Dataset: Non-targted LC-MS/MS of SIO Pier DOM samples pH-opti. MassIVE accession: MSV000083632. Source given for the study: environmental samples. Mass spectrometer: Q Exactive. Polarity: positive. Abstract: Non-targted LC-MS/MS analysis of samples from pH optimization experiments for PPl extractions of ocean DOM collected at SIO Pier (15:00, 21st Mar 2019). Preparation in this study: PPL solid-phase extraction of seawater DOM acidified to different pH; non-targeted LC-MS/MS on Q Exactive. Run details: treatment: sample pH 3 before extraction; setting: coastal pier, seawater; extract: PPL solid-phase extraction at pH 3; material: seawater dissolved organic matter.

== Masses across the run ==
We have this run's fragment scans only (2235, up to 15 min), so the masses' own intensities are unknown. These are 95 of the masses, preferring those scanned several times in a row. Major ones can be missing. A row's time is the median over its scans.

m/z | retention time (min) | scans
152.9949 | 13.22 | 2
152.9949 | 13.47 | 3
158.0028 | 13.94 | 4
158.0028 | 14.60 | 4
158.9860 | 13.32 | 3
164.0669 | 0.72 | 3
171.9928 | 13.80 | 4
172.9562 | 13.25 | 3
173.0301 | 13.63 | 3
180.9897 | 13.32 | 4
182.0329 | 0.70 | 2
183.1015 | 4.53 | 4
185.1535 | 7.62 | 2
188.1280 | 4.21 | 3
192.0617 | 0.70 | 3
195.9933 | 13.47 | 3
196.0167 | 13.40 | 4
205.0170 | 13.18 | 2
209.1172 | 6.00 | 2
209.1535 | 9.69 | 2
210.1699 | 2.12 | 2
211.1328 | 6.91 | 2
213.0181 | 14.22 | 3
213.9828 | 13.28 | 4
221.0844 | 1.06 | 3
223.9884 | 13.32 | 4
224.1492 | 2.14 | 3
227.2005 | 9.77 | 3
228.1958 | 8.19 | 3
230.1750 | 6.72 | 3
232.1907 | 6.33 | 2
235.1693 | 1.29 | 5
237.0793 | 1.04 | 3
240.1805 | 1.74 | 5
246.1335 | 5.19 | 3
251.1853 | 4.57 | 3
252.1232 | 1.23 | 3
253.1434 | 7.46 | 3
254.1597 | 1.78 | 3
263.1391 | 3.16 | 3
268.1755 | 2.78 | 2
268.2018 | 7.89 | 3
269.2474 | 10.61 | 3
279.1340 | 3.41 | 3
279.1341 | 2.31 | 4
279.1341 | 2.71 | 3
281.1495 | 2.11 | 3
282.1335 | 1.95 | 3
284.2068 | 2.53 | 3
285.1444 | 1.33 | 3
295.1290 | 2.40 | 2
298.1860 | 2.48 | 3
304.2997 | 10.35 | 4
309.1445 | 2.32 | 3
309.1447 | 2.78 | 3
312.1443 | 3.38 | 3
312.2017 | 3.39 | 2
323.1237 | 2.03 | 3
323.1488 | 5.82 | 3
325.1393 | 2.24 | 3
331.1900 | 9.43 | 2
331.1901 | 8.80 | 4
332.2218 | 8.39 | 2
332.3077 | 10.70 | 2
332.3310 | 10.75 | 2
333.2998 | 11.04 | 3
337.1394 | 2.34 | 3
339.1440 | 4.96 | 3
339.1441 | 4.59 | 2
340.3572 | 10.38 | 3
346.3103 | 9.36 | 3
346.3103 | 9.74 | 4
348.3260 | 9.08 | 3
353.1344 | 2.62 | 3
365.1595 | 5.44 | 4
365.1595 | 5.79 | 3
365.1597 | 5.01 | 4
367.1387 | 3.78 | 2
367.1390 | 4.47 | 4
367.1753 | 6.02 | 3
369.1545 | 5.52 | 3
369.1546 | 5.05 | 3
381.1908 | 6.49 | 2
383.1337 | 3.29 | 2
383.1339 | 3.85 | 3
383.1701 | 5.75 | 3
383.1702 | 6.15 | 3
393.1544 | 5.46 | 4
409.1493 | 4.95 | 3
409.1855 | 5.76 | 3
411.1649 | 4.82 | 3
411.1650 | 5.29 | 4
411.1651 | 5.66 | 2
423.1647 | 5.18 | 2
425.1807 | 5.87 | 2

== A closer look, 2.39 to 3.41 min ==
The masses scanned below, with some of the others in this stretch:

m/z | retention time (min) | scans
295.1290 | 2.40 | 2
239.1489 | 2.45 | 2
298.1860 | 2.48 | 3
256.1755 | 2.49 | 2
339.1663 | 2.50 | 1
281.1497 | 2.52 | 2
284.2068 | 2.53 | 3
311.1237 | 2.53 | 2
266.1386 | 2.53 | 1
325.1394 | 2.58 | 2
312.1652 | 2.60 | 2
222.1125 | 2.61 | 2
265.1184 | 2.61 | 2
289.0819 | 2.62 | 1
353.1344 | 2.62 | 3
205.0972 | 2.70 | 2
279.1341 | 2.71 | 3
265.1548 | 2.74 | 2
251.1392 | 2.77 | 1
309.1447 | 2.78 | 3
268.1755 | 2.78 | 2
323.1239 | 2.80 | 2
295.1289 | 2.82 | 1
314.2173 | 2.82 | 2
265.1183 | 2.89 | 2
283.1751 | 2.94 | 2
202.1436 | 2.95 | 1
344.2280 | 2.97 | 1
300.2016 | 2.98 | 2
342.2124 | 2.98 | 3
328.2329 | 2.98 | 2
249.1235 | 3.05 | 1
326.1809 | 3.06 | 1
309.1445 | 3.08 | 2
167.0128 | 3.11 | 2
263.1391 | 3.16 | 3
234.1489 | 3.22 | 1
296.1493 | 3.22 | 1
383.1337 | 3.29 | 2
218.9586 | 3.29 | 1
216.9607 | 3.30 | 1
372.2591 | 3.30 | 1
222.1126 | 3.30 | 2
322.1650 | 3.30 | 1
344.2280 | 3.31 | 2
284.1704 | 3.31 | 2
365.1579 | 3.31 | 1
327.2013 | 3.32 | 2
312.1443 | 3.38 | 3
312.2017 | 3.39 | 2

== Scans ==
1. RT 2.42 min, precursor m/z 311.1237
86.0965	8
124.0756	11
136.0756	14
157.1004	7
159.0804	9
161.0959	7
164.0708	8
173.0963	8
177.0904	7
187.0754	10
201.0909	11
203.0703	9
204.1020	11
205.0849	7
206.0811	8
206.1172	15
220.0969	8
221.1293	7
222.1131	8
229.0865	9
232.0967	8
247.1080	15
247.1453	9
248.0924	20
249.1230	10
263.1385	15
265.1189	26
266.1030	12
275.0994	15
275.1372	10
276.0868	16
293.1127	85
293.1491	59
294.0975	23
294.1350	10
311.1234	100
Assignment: Losses from the precursor: NH3 to 294.0975, H2O to 293.1127, H2O + NH3 to 276.0868, CH2O2 to 265.1189. Ion C14H19N2O6+, likely [M+H]+ of C14H18N2O6; structure open. Estimated probability 0.82.

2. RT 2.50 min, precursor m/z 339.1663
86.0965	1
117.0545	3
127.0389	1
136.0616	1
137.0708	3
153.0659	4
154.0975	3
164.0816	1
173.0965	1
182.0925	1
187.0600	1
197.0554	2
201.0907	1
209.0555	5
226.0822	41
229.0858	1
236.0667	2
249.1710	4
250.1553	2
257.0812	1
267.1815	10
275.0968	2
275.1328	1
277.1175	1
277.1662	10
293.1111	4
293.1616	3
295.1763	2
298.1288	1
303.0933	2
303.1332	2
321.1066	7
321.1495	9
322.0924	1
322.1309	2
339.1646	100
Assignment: Ion formula probably C15H23N4O5+. Estimated probability 0.81.

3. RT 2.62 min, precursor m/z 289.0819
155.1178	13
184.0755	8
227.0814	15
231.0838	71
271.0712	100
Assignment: Losses from the precursor: H2O to 271.0712. No confident formula. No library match.

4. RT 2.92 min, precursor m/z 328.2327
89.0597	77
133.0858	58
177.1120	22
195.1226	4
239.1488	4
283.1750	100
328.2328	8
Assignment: Losses from the precursor: C2H7N to 283.1750. [M+NH4]+ of C14H30O7; best candidate, uncertain: CCOCCOCCOCCOCCOCCOCCO. Estimated probability 0.63. Likely class: Organooxygen compounds.
Structure candidates for C14H30O7 [M+NH4]+, most likely first:
CCOCCOCCOCCOCCOCCOCCO: 0.63
not listed: 0.37

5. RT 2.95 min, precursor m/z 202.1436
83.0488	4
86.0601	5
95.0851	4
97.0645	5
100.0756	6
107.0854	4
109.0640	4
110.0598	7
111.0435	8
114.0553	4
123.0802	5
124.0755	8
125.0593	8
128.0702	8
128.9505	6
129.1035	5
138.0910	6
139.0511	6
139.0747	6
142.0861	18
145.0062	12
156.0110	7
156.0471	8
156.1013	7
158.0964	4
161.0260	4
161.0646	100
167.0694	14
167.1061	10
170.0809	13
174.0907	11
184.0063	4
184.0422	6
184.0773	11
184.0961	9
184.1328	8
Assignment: Losses from the precursor: H2O + NH3 to 167.1061. Ion C10H20NO3+, likely [M+NH4]+ of C10H16O3; structure open.

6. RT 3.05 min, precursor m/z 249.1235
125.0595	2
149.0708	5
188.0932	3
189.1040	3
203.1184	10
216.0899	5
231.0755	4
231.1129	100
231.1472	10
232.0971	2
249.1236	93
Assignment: Losses from the precursor: H2O to 231.1129. Ion C13H17N2O3+, likely [M+H]+ of C13H16N2O3; structure open. Estimated probability 0.71.
Structure candidates for C13H16N2O3 [M+H]+, most likely first:
CC1=C(N2CC2)C(=O)C(CCO)=C(N2CC2)C1=O: 0.07
Cc1c(CO)c2c(n1C)C(=O)C=C(N(C)C)C2=O: 0.07
not listed: 0.86

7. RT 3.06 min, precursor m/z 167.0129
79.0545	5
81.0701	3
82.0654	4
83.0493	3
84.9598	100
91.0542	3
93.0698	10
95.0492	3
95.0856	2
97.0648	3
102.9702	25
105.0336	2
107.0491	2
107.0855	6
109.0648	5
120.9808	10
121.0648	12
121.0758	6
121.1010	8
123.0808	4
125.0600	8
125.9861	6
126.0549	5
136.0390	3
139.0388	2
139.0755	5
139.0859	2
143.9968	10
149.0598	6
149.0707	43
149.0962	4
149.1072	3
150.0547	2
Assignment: Probably not a sample metabolite as such: calcium adduct ion, CaC5H7N2O2+. This scan alone may not settle the call. Estimated probability 0.82.

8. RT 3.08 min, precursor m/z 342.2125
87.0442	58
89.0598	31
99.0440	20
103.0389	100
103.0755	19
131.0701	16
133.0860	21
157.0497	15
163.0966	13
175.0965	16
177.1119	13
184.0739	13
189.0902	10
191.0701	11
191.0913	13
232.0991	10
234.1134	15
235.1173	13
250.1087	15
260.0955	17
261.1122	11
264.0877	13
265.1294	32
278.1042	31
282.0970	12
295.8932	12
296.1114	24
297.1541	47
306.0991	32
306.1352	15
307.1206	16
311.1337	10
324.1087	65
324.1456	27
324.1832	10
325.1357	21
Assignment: Losses from the precursor: C2H7N to 297.1541. Peaks explained: 297.1541 C12H25O8+, 103.0389 C4H7O3+, 89.0598 C4H9O2+, 87.0442 C4H7O2+. Ion C14H32NO8+, likely [M+NH4]+ of C14H28O8; structure open.

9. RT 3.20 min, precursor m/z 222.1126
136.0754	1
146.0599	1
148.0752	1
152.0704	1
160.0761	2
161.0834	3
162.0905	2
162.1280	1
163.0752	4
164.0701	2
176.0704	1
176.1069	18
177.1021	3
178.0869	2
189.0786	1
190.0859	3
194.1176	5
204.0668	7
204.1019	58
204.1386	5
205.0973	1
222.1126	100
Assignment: Ion C12H16NO3+, likely [M+H]+ of C12H15NO3; structure open. Estimated probability 0.90.

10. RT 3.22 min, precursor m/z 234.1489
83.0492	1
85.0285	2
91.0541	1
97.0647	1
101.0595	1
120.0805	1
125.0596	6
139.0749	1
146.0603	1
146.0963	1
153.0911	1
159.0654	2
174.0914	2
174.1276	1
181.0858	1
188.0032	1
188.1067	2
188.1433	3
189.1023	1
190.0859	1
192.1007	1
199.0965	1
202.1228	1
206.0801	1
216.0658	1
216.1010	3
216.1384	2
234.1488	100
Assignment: Fragments: 188.1433 C13H18N+, 125.0596 C7H9O2+. Composition C14H20NO2+; not identified further. Estimated probability 0.98.

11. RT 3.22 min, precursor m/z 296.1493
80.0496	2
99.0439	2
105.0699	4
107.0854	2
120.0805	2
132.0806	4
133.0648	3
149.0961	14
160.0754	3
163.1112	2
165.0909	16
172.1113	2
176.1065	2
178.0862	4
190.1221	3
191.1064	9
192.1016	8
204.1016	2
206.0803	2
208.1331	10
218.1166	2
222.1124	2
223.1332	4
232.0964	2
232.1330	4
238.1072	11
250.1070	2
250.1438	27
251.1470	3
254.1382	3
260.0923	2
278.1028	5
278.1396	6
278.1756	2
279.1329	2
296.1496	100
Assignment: Ion C15H22NO5+, likely [M+H]+ of C15H21NO5; structure open. Estimated probability 0.90.

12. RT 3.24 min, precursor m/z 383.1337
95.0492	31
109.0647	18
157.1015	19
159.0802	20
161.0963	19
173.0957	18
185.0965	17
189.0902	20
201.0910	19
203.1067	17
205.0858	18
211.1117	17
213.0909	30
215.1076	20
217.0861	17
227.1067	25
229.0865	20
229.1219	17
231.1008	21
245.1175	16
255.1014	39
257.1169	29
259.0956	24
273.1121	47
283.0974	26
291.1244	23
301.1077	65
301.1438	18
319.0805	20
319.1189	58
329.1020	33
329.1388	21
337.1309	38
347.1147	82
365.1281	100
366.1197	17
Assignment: Losses from the precursor: 3 H2O to 329.1020. Small ions: 157.1015 C12H13+, 109.0647 C7H9O+, 95.0492 C6H7O+. No confident formula. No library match.

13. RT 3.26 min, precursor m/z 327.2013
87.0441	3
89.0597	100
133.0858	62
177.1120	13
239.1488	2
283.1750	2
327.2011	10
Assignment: Assigned ions: 177.1120 C8H17O4+, 133.0858 C6H13O3+, 89.0597 C4H9O2+. Composition C14H31O8+; not identified further. Estimated probability 1.00. Likely class: Organooxygen compounds.

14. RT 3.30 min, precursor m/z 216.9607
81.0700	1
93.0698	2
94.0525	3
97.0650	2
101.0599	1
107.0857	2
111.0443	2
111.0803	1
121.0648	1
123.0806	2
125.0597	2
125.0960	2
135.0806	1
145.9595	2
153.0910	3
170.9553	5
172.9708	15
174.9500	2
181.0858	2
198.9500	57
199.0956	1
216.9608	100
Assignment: Ion C6H6BrN2O2+, likely [M+H]+ of C6H5BrN2O2; structure open. Estimated probability 0.97.
Structure candidates for C6H5BrN2O2 [M+H]+, most likely first:
O=C(O)C=Cc1[nH]cnc1Br (in silico): 0.18
not listed: 0.82

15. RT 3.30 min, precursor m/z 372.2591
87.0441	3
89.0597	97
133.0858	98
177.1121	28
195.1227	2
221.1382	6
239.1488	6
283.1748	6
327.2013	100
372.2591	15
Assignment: Fragments: 327.2013 C14H31O8+, 133.0858 C6H13O3+. Ion C16H38NO8+, likely [M+NH4]+ of C16H34O8; structure open. Estimated probability 0.96. Likely class: Organooxygen compounds.
Structure candidates for C16H34O8 [M+NH4]+, most likely first:
CCOCCOCCOCCOCCOCCOCCOCCO: 0.20
not listed: 0.80

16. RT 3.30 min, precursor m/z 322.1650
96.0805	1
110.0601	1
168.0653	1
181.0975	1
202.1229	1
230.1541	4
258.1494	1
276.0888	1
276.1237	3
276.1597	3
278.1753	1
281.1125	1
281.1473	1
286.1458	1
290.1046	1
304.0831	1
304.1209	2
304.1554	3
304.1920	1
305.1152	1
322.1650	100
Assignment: Assigned ions: 276.1597 C16H22NO3+, 276.1237 C15H18NO4+, 230.1541 C15H20NO+. Ion C17H24NO5+, likely [M+H]+ of C17H23NO5; structure open. Estimated probability 0.95.

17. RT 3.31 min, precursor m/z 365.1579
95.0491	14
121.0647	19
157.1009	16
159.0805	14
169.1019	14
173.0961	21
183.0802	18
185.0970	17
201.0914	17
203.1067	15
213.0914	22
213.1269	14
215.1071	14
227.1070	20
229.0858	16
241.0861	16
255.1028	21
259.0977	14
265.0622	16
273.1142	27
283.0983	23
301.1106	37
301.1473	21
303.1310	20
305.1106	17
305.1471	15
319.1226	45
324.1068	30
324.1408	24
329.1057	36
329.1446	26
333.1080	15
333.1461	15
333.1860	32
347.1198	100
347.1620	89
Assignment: Small ions: 157.1009 C12H13+, 121.0647 C8H9O+, 95.0491 C6H7O+. No confident formula. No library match.

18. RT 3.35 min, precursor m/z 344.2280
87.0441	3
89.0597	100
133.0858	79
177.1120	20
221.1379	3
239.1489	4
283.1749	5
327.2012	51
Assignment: Fragment formulas: 327.2012 C14H31O8+, 177.1120 C8H17O4+, 133.0858 C6H13O3+, 89.0597 C4H9O2+. Best structure, with high confidence: heptaethylene glycol, OCCOCCOCCOCCOCCOCCOCCO (C14H30O8, [M+NH4]+). Estimated probability 0.96. Likely class: Organooxygen compounds.
Structure candidates for C14H30O8 [M+NH4]+, most likely first:
heptaethylene glycol, OCCOCCOCCOCCOCCOCCOCCO: 0.96
not listed: 0.04

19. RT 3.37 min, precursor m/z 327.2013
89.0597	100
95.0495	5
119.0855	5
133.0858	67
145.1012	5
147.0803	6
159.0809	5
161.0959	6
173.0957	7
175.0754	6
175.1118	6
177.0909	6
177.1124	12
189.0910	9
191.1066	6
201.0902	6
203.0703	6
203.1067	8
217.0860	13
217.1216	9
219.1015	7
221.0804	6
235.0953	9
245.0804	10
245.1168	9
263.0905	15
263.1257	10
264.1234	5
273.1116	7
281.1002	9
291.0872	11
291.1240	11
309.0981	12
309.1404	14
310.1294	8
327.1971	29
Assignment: Comes out with scan 18, and together they fit one molecule, C14H30O8, as [M+NH4]+ there and [M+H]+ here. Tentatively heptaethylene glycol, OCCOCCOCCOCCOCCOCCOCCO or a related isomer (C14H30O8, [M+H]+). Estimated probability 0.69.
Structure candidates for C14H30O8 [M+H]+, most likely first:
heptaethylene glycol, OCCOCCOCCOCCOCCOCCOCCO: 0.14
not listed: 0.86

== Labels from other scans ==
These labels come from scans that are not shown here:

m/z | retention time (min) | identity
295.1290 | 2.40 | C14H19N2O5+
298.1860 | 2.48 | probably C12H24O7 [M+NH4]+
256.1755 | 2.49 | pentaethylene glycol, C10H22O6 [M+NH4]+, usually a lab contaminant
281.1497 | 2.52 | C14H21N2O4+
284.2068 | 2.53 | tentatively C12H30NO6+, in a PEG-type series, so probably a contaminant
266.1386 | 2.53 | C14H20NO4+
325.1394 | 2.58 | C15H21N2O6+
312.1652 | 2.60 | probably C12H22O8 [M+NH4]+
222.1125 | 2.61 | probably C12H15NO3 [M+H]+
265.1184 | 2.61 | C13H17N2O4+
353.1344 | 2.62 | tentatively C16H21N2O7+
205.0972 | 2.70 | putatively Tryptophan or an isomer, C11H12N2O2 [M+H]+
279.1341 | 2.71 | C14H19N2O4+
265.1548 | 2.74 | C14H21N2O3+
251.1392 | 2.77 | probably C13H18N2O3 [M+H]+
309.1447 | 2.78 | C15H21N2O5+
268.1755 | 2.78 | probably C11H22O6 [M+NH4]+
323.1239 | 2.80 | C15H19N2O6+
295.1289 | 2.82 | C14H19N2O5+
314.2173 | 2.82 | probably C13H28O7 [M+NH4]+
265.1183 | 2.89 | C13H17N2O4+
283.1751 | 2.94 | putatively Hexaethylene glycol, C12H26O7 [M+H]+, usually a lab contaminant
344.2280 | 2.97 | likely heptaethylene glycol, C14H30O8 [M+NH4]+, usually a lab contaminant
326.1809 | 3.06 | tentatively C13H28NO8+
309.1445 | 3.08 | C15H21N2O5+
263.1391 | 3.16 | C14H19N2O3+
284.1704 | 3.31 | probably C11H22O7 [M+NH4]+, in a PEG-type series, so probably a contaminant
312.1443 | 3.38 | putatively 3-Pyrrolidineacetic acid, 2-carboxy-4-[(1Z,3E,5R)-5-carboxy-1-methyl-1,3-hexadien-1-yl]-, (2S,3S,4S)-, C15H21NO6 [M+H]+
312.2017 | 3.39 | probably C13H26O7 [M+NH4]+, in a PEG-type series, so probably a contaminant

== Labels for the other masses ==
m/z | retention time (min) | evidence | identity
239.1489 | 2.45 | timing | probably [M+H]+ of the molecule that gives 256.1755 (pentaethylene glycol), usually a lab contaminant
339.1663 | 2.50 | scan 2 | tentatively C15H23N4O5+
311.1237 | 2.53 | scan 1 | probably C14H18N2O6 [M+H]+
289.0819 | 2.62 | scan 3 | unknown
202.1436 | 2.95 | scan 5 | probably C10H16O3 [M+NH4]+
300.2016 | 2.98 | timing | probably [M+NH4]+ of the molecule that gives 283.1751 (putatively Hexaethylene glycol), usually a lab contaminant
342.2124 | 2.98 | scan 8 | probably C14H28O8 [M+NH4]+
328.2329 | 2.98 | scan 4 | tentatively CCOCCOCCOCCOCCOCCOCCO, C14H30O7 [M+NH4]+, usually a lab contaminant
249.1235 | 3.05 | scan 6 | probably C13H16N2O3 [M+H]+
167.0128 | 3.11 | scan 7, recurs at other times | probably a calcium adduct ion (perhaps background, or a peak's tail)
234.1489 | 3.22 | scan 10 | C14H20NO2+
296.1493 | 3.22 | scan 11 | probably C15H21NO5 [M+H]+
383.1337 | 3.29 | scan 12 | unknown
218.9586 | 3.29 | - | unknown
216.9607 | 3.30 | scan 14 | probably C6H5BrN2O2 [M+H]+
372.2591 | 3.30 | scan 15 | probably C16H34O8 [M+NH4]+, in a PEG-type series, so probably a contaminant
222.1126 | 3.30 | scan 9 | probably C12H15NO3 [M+H]+
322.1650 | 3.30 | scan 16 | probably C17H23NO5 [M+H]+
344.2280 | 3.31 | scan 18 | heptaethylene glycol, C14H30O8 [M+NH4]+, usually a lab contaminant
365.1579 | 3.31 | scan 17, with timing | probably [M+K]+ of the molecule that gives 344.2280 (heptaethylene glycol), usually a lab contaminant
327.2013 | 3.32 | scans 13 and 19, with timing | probably [M+H]+ of the molecule that gives 344.2280 (heptaethylene glycol), usually a lab contaminant

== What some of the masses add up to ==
- At 2.49 min, 2 masses probably come from one molecule, pentaethylene glycol (C10H22O6), usually a lab contaminant: 256.1755 [M+NH4]+ and 239.1489 [M+H]+.
- At 2.94 min, 2 masses probably come from one molecule, putatively Hexaethylene glycol (C12H26O7), usually a lab contaminant: 283.1751 [M+H]+ and 300.2016 [M+NH4]+.
- At 3.31 min, 3 masses probably come from one molecule, heptaethylene glycol (C14H30O8), usually a lab contaminant: 344.2280 [M+NH4]+, 327.2013 [M+H]+ and 365.1579 [M+K]+.